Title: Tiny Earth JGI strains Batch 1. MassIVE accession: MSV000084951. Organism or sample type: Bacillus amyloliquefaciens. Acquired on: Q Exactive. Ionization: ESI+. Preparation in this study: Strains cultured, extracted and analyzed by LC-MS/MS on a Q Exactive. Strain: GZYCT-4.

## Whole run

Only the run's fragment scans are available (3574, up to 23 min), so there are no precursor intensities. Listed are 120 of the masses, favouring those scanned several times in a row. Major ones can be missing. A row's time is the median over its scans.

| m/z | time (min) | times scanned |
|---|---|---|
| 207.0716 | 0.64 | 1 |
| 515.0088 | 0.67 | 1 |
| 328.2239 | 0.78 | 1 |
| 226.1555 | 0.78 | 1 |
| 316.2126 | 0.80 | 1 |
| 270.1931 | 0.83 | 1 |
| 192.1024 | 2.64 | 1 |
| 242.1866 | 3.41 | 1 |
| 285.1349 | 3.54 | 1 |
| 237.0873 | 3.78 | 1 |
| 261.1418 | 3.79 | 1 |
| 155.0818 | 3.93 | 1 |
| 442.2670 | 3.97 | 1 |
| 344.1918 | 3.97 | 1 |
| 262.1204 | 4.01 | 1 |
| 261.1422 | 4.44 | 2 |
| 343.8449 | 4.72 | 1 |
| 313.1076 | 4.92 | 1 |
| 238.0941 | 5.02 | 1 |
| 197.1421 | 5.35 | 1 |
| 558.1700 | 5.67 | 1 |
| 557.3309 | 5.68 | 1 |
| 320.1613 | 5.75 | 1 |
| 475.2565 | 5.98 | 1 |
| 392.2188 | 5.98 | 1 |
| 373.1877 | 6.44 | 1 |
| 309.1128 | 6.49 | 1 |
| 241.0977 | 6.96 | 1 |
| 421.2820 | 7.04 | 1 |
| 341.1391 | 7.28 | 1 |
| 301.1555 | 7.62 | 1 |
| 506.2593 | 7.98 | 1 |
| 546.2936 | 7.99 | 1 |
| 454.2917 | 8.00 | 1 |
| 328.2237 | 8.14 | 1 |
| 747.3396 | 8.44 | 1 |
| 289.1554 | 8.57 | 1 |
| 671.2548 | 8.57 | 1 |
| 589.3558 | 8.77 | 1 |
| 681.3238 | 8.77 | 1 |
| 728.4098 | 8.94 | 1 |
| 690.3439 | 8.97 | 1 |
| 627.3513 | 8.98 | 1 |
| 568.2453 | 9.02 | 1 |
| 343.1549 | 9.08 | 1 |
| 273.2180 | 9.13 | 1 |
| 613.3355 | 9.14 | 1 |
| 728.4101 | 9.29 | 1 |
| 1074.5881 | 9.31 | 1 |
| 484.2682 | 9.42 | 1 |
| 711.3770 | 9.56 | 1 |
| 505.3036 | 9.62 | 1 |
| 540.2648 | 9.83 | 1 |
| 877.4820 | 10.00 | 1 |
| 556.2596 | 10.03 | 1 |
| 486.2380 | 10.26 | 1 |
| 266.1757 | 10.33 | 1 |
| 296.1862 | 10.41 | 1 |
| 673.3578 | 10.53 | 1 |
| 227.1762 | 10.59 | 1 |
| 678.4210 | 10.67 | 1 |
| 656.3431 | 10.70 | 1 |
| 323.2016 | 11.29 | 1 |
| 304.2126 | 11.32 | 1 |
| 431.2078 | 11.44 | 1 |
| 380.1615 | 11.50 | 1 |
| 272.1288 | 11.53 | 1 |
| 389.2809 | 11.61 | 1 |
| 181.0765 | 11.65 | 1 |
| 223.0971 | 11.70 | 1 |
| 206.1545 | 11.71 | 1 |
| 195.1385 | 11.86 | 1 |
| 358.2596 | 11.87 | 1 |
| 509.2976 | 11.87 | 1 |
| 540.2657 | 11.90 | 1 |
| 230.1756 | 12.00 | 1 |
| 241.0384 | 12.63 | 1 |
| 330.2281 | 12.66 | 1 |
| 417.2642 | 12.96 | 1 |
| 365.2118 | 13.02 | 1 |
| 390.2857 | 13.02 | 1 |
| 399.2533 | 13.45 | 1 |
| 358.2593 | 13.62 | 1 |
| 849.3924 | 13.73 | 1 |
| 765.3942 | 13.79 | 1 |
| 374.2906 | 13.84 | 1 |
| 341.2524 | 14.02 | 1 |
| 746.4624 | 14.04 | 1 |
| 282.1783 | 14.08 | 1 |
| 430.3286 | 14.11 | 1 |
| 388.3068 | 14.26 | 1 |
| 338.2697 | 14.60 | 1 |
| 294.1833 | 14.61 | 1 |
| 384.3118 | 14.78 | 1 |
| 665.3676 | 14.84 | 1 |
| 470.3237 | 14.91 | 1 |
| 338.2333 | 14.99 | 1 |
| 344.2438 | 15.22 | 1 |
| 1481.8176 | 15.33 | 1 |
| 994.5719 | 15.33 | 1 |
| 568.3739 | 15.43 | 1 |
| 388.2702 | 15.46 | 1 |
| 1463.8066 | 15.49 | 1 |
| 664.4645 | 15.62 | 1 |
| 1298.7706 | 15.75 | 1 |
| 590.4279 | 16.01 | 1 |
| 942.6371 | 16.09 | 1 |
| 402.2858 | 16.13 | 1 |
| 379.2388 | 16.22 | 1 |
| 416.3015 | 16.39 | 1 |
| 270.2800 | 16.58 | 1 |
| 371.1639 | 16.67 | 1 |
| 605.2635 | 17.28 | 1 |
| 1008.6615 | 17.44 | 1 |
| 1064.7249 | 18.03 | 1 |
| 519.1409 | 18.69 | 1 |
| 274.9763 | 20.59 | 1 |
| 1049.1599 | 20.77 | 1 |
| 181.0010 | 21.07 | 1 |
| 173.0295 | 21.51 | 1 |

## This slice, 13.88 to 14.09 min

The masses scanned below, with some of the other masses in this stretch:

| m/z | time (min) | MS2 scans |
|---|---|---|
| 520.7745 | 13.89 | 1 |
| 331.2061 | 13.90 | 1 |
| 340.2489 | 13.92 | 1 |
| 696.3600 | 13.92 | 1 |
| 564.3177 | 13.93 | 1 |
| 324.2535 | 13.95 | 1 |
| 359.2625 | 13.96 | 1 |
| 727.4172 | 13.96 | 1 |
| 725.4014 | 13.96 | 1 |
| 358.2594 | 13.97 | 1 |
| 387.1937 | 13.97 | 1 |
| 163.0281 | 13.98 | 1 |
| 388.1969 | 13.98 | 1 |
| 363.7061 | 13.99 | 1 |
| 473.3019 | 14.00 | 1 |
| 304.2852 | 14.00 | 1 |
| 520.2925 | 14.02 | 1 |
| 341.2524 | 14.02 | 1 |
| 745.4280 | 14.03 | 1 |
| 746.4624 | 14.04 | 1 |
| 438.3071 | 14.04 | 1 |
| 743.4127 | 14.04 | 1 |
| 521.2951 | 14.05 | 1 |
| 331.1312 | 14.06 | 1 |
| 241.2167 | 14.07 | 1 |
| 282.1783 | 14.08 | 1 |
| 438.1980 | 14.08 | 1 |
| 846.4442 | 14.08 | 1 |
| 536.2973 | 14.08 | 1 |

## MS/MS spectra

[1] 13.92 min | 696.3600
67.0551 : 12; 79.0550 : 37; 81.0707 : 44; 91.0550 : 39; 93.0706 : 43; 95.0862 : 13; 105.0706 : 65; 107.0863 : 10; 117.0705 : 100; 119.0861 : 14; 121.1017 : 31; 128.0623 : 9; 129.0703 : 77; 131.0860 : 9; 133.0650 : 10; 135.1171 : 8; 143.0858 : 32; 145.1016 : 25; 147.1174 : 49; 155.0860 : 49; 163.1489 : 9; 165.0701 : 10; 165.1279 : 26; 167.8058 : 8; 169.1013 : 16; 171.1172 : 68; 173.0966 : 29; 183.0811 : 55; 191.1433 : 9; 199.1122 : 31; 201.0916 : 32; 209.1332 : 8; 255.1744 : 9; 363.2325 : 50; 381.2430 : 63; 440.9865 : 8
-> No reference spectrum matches. Candidate ion formulas, none certain: C35H54NO13+ 0.55. Top candidate: [M+NH4]+ of C35H50O13. Assuming C35H54NO13+: assigned ions: 381.2430 C25H33O3+, 363.2325 C25H31O2+, 255.1744 C18H23O+, 209.1332 C16H17+, 201.0916 C13H13O2+, 199.1122 C14H15O+, 191.1433 C13H19O+, 183.0811 C13H11O+, 173.0966 C12H13O+, 171.1172 C13H15+, 169.1013 C13H13+, 165.1279 C11H17O+, 165.0701 C13H9+, 163.1489 C12H19+, 155.0860 C12H11+, 147.1174 C11H15+, 145.1016 C11H13+, 143.0858 C11H11+, 135.1171 C10H15+, 133.0650 C9H9O+, 131.0860 C10H11+, 129.0703 C10H9+, 121.1017 C9H13+, 119.0861 C9H11+, 117.0705 C9H9+, 107.0863 C8H11+, 105.0706 C8H9+, 95.0862 C7H11+, 93.0706 C7H9+, 91.0550 C7H7+, 81.0707 C6H9+, 79.0550 C6H7+, 67.0551 C5H7+.

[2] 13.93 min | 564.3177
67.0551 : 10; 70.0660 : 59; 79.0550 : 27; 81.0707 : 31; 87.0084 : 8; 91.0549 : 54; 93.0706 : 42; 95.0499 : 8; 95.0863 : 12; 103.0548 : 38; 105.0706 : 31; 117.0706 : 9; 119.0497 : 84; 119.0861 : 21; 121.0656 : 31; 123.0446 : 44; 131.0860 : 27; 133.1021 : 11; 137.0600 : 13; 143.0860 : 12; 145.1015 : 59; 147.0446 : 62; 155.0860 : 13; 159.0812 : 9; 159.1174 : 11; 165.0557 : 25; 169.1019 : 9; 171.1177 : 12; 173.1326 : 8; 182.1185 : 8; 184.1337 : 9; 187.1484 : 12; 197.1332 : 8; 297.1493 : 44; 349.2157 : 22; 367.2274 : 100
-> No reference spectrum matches. Candidate ion formulas, none certain: C30H46NO9+ 0.76. Assuming C30H46NO9+: assigned product ions: 367.2274 C24H31O3+, 297.1493 C19H21O3+, 197.1332 C15H17+, 187.1484 C14H19+, 184.1337 C10H18NO2+, 182.1185 C10H16NO2+, 173.1326 C13H17+, 171.1177 C13H15+, 169.1019 C13H13+, 165.0557 C9H9O3+, 159.1174 C12H15+, 159.0812 C11H11O+, 155.0860 C12H11+, 147.0446 C9H7O2+, 145.1015 C11H13+, 143.0860 C11H11+, 137.0600 C8H9O2+, 133.1021 C10H13+, 131.0860 C10H11+, 123.0446 C7H7O2+, 121.0656 C8H9O+, 119.0861 C9H11+, 119.0497 C8H7O+, 117.0706 C9H9+, 105.0706 C8H9+, 103.0548 C8H7+, 95.0863 C7H11+, 95.0499 C6H7O+, 93.0706 C7H9+, 91.0549 C7H7+, 87.0084 C3H3O3+, 81.0707 C6H9+, 79.0550 C6H7+, 67.0551 C5H7+.

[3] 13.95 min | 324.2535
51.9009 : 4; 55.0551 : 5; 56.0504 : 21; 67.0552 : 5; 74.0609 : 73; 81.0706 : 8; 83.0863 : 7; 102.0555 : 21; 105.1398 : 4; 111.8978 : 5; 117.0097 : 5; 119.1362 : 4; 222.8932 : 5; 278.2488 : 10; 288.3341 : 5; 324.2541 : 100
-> Best ion formula, uncertain: C19H34NO3+. Confidence 0.79.
Annotated peaks: 55.0551 C4H7+; 56.0504 C3H6N+; 67.0552 C5H7+; 74.0609 C3H8NO+; 81.0706 C6H9+; 83.0863 C6H11+; 102.0555 C4H8NO2+; 278.2488 C18H32NO+ (CH2O2 lost); 324.2541 C19H34NO3+ (precursor)

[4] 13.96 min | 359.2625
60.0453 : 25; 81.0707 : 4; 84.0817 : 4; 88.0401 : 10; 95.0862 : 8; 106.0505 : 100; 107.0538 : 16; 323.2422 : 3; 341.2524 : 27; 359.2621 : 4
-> Likely formula C19H35NO5 ([M+H]+, ion C19H36NO5+). What was isolated is the M+1 isotope of that ion. Confidence 0.89.

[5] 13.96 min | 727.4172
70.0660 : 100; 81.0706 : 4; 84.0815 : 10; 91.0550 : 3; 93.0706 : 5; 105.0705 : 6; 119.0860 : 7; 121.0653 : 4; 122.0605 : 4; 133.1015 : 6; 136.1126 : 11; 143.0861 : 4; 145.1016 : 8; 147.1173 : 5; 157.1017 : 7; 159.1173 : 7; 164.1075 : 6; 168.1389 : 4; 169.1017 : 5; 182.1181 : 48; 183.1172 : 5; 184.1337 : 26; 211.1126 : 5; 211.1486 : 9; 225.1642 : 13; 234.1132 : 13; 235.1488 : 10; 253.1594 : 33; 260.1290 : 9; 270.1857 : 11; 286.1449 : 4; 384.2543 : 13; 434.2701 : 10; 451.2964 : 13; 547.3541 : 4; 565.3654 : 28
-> Best ion formula, uncertain: C40H59N2O10+. This ion alone may not settle the call. Confidence 0.74.
Annotated peaks: 70.0660 C4H8N+; 84.0815 C5H10N+; 93.0706 C7H9+; 105.0705 C8H9+; 119.0860 C9H11+; 122.0605 C7H8NO+; 133.1015 C10H13+; 136.1126 C9H14N+; 143.0861 C11H11+; 145.1016 C11H13+; 147.1173 C11H15+; 157.1017 C12H13+; 159.1173 C12H15+; 164.1075 C10H14NO+; 168.1389 C10H18NO+; 169.1017 C13H13+; 182.1181 C10H16NO2+; 183.1172 C14H15+; 184.1337 C10H18NO2+; 211.1126 C15H15O+; 211.1486 C16H19+; 225.1642 C17H21+; 234.1132 C13H16NO3+; 235.1488 C18H19+; 253.1594 C18H21O+; 260.1290 C15H18NO3+; 270.1857 C18H24NO+; 286.1449 C17H20NO3+; 384.2543 C24H34NO3+; 434.2701 C28H36NO3+; 451.2964 C28H39N2O3+; 565.3654 C34H49N2O5+ (C6H10O5 lost)

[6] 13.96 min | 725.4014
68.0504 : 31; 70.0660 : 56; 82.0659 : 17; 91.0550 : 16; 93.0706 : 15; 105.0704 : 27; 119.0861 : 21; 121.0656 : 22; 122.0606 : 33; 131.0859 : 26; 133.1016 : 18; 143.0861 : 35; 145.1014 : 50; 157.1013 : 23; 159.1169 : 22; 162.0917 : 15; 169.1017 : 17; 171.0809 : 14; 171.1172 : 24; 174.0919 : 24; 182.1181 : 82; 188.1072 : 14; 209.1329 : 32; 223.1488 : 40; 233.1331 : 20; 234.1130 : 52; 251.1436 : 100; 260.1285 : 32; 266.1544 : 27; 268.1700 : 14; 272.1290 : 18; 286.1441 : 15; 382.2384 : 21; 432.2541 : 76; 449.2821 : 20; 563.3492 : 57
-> Best ion formula, uncertain: C40H57N2O10+. Confidence 0.59.
Annotated peaks: 68.0504 C4H6N+; 70.0660 C4H8N+; 82.0659 C5H8N+; 91.0550 C7H7+; 93.0706 C7H9+; 105.0704 C8H9+; 119.0861 C9H11+; 121.0656 C8H9O+; 122.0606 C7H8NO+; 131.0859 C10H11+; 133.1016 C10H13+; 143.0861 C11H11+; 145.1014 C11H13+; 157.1013 C12H13+; 159.1169 C12H15+; 162.0917 C10H12NO+; 169.1017 C13H13+; 171.0809 C12H11O+; 171.1172 C13H15+; 174.0919 C11H12NO+; 182.1181 C10H16NO2+; 188.1072 C12H14NO+; 209.1329 C16H17+; 223.1488 C17H19+; 233.1331 C18H17+; 234.1130 C13H16NO3+; 251.1436 C18H19O+; 260.1285 C15H18NO3+; 266.1544 C18H20NO+; 268.1700 C18H22NO+; 272.1290 C16H18NO3+; 286.1441 C17H20NO3+; 382.2384 C24H32NO3+; 432.2541 C28H34NO3+; 449.2821 C28H37N2O3+; 563.3492 C34H47N2O5+ (C6H10O5 lost)

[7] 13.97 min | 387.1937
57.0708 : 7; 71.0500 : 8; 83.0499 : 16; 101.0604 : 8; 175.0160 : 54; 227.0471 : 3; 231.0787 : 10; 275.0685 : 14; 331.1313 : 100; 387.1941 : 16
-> Best ion formula, uncertain: C21H27N2O5+.

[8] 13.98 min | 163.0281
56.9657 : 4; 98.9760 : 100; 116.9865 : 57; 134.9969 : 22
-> Likely inorganic or metal-containing ion. Confidence 0.80.

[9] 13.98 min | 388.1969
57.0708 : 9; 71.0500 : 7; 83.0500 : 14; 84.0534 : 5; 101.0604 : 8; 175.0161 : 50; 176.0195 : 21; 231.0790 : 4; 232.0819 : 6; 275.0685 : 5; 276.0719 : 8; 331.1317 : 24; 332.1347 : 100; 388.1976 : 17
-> Best ion formula, uncertain: C21H27N2O5+. What was isolated is the M+1 isotope of that ion.

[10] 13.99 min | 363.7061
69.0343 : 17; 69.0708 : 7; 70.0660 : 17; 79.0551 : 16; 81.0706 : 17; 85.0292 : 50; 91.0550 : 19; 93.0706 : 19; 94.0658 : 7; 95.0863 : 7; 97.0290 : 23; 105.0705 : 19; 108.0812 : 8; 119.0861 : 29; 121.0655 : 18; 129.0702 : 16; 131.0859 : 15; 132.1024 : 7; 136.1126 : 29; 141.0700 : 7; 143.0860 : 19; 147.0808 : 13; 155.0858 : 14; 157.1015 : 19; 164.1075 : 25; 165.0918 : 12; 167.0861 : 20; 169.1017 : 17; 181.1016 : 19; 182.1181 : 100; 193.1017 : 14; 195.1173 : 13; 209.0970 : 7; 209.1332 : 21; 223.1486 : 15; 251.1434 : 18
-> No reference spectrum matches. No formula scored well. Small ions: 157.1015 C12H13+, 155.0858 C12H11+, 143.0860 C11H11+, 141.0700 C11H9+, 136.1126 C9H14N+, 132.1024 C6H14NO2+, 131.0859 C10H11+, 129.0702 C10H9+, 121.0655 C8H9O+, 119.0861 C9H11+, 108.0812 C7H10N+, 105.0705 C8H9+, 97.0290 C5H5O2+, 95.0863 C7H11+, 94.0658 C6H8N+, 93.0706 C7H9+, 91.0550 C7H7+, 85.0292 C4H5O2+, 81.0706 C6H9+. Commonly read as 91.0550 (benzyl or tropylium), though other structures fit.

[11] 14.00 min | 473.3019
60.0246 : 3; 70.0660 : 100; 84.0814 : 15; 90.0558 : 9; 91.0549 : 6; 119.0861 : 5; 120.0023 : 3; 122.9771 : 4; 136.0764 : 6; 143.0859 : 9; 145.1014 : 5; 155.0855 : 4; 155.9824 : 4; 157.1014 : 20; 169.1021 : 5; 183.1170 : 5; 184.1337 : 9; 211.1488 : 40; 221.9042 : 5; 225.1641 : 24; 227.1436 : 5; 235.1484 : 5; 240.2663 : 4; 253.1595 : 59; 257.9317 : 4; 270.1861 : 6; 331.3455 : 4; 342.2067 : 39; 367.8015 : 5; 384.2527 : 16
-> Best ion formula, uncertain: C27H41N2O5+. This ion alone may not settle the call. Confidence 0.68.
Annotated peaks: 70.0660 C4H8N+; 84.0814 C5H10N+; 90.0558 C3H8NO2+; 91.0549 C7H7+; 119.0861 C9H11+; 136.0764 C8H10NO+; 143.0859 C11H11+; 145.1014 C11H13+; 155.0855 C12H11+; 157.1014 C12H13+; 169.1021 C13H13+; 183.1170 C14H15+; 184.1337 C10H18NO2+; 211.1488 C16H19+; 225.1641 C17H21+; 227.1436 C16H19O+; 235.1484 C18H19+; 253.1595 C18H21O+; 270.1861 C18H24NO+; 342.2067 C21H28NO3+ (C6H13NO2 lost)

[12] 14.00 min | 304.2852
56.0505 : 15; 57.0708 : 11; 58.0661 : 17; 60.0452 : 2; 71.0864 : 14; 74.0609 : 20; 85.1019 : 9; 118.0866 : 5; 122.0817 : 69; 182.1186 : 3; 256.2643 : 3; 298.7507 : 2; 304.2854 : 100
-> [M+H]+ of C17H37NO3; a weak lead is N,N-bis(2-hydroxyethyl)tridecan-1-amine oxide, CCCCCCCCCCCCC[N+]([O-])(CCO)CCO or something close to it. Confidence 0.51.
Annotated peaks: 56.0505 C3H6N+; 57.0708 C4H9+; 58.0661 C3H8N+; 71.0864 C5H11+; 74.0609 C3H8NO+; 85.1019 C6H13+; 118.0866 C5H12NO2+ (C12H26O lost); 122.0817 C4H12NO3+ (C13H26 lost); 256.2643 C16H34NO+ (CH4O2 lost); 304.2854 C17H38NO3+ (precursor)

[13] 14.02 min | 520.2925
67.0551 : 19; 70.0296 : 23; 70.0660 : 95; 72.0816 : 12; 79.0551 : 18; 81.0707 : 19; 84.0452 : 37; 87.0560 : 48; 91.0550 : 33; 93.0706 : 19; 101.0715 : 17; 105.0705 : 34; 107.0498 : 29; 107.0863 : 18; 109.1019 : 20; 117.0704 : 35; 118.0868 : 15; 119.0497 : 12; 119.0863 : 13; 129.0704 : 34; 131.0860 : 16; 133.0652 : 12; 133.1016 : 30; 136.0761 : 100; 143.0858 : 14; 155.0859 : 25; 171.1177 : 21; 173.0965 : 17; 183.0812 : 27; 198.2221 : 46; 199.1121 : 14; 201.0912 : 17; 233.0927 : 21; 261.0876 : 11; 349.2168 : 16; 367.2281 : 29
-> Best ion formula, uncertain: C28H42NO8+. A better scan would help confirm this. Confidence 0.77.
Annotated peaks: 67.0551 C5H7+; 79.0551 C6H7+; 81.0707 C6H9+; 91.0550 C7H7+; 93.0706 C7H9+; 105.0705 C8H9+; 107.0498 C7H7O+; 107.0863 C8H11+; 109.1019 C8H13+; 117.0704 C9H9+; 119.0497 C8H7O+; 119.0863 C9H11+; 129.0704 C10H9+; 131.0860 C10H11+; 133.0652 C9H9O+; 133.1016 C10H13+; 143.0858 C11H11+; 155.0859 C12H11+; 171.1177 C13H15+; 173.0965 C12H13O+; 183.0812 C13H11O+; 198.2221 C13H28N+; 199.1121 C14H15O+; 201.0912 C13H13O2+; 367.2281 C24H31O3+ (C4H11NO5 lost)

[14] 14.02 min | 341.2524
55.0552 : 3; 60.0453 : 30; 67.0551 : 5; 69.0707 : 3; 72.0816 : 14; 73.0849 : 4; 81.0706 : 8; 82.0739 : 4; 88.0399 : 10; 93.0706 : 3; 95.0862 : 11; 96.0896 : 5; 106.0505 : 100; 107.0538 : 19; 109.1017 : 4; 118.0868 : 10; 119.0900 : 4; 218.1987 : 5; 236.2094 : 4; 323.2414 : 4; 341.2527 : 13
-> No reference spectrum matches. No formula scored well. Small ions: 118.0868 C5H12NO2+, 106.0505 C3H8NO3+, 95.0862 C7H11+, 88.0399 C3H6NO2+, 81.0706 C6H9+.

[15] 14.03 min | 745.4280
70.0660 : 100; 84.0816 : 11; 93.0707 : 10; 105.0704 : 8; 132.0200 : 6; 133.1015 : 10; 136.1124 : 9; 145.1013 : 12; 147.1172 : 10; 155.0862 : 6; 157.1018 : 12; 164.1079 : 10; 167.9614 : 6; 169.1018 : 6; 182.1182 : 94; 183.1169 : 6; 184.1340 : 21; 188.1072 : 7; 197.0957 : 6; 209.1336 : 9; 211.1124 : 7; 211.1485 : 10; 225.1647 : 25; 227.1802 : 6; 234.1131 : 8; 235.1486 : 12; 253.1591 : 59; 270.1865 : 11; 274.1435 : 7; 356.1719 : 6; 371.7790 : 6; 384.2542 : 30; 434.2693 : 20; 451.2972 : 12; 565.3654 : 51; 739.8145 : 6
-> Likely formula C40H60N2O11 ([M+H]+, ion C40H61N2O11+). Confidence 0.75.
Annotated peaks: 70.0660 C4H8N+; 84.0816 C5H10N+; 93.0707 C7H9+; 105.0704 C8H9+; 133.1015 C10H13+; 136.1124 C9H14N+; 145.1013 C11H13+; 147.1172 C11H15+; 155.0862 C12H11+; 157.1018 C12H13+; 164.1079 C10H14NO+; 169.1018 C13H13+; 182.1182 C10H16NO2+; 183.1169 C14H15+; 184.1340 C10H18NO2+; 188.1072 C12H14NO+; 209.1336 C16H17+; 211.1124 C15H15O+; 211.1485 C16H19+; 225.1647 C17H21+; 227.1802 C17H23+; 234.1131 C13H16NO3+; 235.1486 C18H19+; 253.1591 C18H21O+; 270.1865 C18H24NO+; 356.1719 C17H26NO7+; 384.2542 C24H34NO3+; 434.2693 C28H36NO3+; 451.2972 C28H39N2O3+; 565.3654 C34H49N2O5+ (C6H12O6 lost)

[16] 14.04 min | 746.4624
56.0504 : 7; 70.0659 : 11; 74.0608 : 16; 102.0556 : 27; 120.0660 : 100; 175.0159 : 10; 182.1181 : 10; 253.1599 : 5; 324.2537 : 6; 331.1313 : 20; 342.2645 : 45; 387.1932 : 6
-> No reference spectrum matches. No formula scored well. Small ions: 120.0660 C4H10NO3+, 102.0556 C4H8NO2+, 74.0608 C3H8NO+.

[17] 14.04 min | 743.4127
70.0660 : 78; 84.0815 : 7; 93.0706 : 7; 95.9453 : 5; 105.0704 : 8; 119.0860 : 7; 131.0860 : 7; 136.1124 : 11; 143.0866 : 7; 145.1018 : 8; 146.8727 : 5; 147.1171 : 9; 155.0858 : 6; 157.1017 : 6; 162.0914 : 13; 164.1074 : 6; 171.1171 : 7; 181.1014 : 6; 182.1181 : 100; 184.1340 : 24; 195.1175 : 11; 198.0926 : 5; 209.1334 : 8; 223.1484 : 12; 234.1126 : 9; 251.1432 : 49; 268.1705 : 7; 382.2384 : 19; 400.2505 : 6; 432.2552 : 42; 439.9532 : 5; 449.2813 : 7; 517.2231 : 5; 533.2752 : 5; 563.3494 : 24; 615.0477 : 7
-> [M+H]+ of C40H58N2O11; a weak lead is CC(C=CC=CC=CCNC(=O)C(CC(C)C)OC1OC(CO)C(O)C(O)C1O)=CC=CC=C(C)C(O)CC(=O)NC(C)=CC=CC=CC(C)C(=O)O or something close to it. Confidence 0.51.
Annotated peaks: 70.0660 C4H8N+; 84.0815 C5H10N+; 93.0706 C7H9+; 105.0704 C8H9+; 119.0860 C9H11+; 131.0860 C10H11+; 136.1124 C9H14N+; 143.0866 C11H11+; 145.1018 C11H13+; 147.1171 C11H15+; 155.0858 C12H11+; 157.1017 C12H13+; 162.0914 C10H12NO+; 164.1074 C10H14NO+; 171.1171 C13H15+; 181.1014 C14H13+; 182.1181 C10H16NO2+; 184.1340 C10H18NO2+; 195.1175 C15H15+; 198.0926 C13H12NO+; 209.1334 C16H17+; 223.1484 C17H19+; 234.1126 C13H16NO3+; 251.1432 C18H19O+; 268.1705 C18H22NO+; 382.2384 C24H32NO3+; 400.2505 C24H34NO4+; 432.2552 C28H34NO3+; 449.2813 C28H37N2O3+; 533.2752 C29H41O9+; 563.3494 C34H47N2O5+ (C6H12O6 lost)
Ranked candidates for C40H58N2O11 [M+H]+: CC(C=CC=CC=CCNC(=O)C(CC(C)C)OC1OC(CO)C(O)C(O)C1O)=CC=CC=C(C)C(O)CC(=O)NC(C)=CC=CC=CC(C)C(=O)O: 25%; CC(C=CC=CC=CCNC(=O)C(O)CC(C)C)=CC=CC=C(C)C(O)CC(=O)NC(C)=CC=CC=CC(C)C(=O)OC1OC(CO)C(O)C(O)C1O: 3%; none of these: 72%

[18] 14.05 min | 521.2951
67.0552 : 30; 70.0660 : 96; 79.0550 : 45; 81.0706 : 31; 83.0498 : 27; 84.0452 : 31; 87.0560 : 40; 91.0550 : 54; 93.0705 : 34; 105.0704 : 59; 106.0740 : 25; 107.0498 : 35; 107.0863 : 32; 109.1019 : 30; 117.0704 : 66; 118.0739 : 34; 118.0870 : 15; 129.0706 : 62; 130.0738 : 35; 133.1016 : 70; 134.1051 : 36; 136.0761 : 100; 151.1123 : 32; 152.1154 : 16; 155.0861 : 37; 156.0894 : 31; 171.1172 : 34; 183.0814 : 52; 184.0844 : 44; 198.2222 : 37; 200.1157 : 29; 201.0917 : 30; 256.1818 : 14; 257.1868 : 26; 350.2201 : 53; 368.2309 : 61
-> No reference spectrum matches. No formula scored well. Small ions: 171.1172 C13H15+, 155.0861 C12H11+, 151.1123 C10H15O+, 136.0761 C8H10NO+, 133.1016 C10H13+, 129.0706 C10H9+, 118.0870 C5H12NO2+, 117.0704 C9H9+, 109.1019 C8H13+, 107.0863 C8H11+, 107.0498 C7H7O+, 105.0704 C8H9+, 93.0705 C7H9+, 91.0550 C7H7+, 87.0560 C3H7N2O+, 84.0452 C4H6NO+, 83.0498 C5H7O+, 81.0706 C6H9+, 79.0550 C6H7+. Commonly read as 136.0761 (tyrosine immonium), 91.0550 (benzyl or tropylium), 84.0452 (glutamate or glutamine fragment), though other structures fit.

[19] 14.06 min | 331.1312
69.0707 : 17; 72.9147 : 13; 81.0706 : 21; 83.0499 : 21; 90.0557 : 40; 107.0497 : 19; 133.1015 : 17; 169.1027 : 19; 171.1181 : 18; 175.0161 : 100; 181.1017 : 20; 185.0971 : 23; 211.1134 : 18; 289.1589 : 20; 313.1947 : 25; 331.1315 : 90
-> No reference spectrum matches. No formula scored well. Small ions: 133.1015 C10H13+, 107.0497 C7H7O+, 90.0557 C3H8NO2+, 83.0499 C5H7O+, 81.0706 C6H9+.

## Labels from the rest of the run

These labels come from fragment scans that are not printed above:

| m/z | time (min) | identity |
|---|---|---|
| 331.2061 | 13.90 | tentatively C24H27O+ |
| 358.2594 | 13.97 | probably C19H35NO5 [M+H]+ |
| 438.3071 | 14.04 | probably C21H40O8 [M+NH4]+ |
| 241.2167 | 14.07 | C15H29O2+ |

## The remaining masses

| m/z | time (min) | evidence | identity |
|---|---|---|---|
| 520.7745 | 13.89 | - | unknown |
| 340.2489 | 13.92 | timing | probably [M+H-H2O]+ of the molecule that gives 358.2594 (C19H35NO5) |
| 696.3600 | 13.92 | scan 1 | unknown |
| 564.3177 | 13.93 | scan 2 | unknown |
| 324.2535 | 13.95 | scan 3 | tentatively C19H34NO3+ |
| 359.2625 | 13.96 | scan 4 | perhaps an isotope peak of C19H36NO5+ |
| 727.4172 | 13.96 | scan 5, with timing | probably [M+H-H2O]+ of the molecule that gives 745.4280 (C40H60N2O11) |
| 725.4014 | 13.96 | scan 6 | tentatively C40H57N2O10+ |
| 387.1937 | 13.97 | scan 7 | tentatively C21H27N2O5+ |
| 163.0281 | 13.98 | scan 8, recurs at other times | probably an inorganic or metal-containing ion (perhaps background, or a peak's tail) |
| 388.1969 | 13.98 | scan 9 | perhaps an isotope peak of C21H27N2O5+ |
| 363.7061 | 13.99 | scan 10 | unknown |
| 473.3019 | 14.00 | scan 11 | tentatively C27H41N2O5+ |
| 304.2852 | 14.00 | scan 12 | tentatively N,N-bis(2-hydroxyethyl)tridecan-1-amine oxide or an isomer, C17H37NO3 [M+H]+, usually a lab contaminant |
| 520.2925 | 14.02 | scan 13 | tentatively C28H42NO8+ |
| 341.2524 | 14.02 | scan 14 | unknown |
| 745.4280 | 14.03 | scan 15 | probably C40H60N2O11 [M+H]+ |
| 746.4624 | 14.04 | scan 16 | unknown |
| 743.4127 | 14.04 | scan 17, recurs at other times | tentatively CC(C=CC=CC=CCNC(=O)C(CC(C)C)OC1OC(CO)C(O)C(O)C1O)=CC=CC=C(C)C(O)CC(=O)NC(C)=CC=CC=CC(C)C(=O)O or an isomer, C40H58N2O11 [M+H]+ (perhaps background, or a peak's tail) |
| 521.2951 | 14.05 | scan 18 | unknown |
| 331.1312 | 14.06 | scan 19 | unknown |
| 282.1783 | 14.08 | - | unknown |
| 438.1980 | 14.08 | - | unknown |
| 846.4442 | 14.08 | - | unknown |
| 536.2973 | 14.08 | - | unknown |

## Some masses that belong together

- At 13.97 min, 2 masses probably come from one molecule, C19H35NO5: 358.2594 [M+H]+ and 340.2489 [M+H-H2O]+.
- At 14.03 min, 2 masses probably come from one molecule, C40H60N2O11: 745.4280 [M+H]+ and 727.4172 [M+H-H2O]+.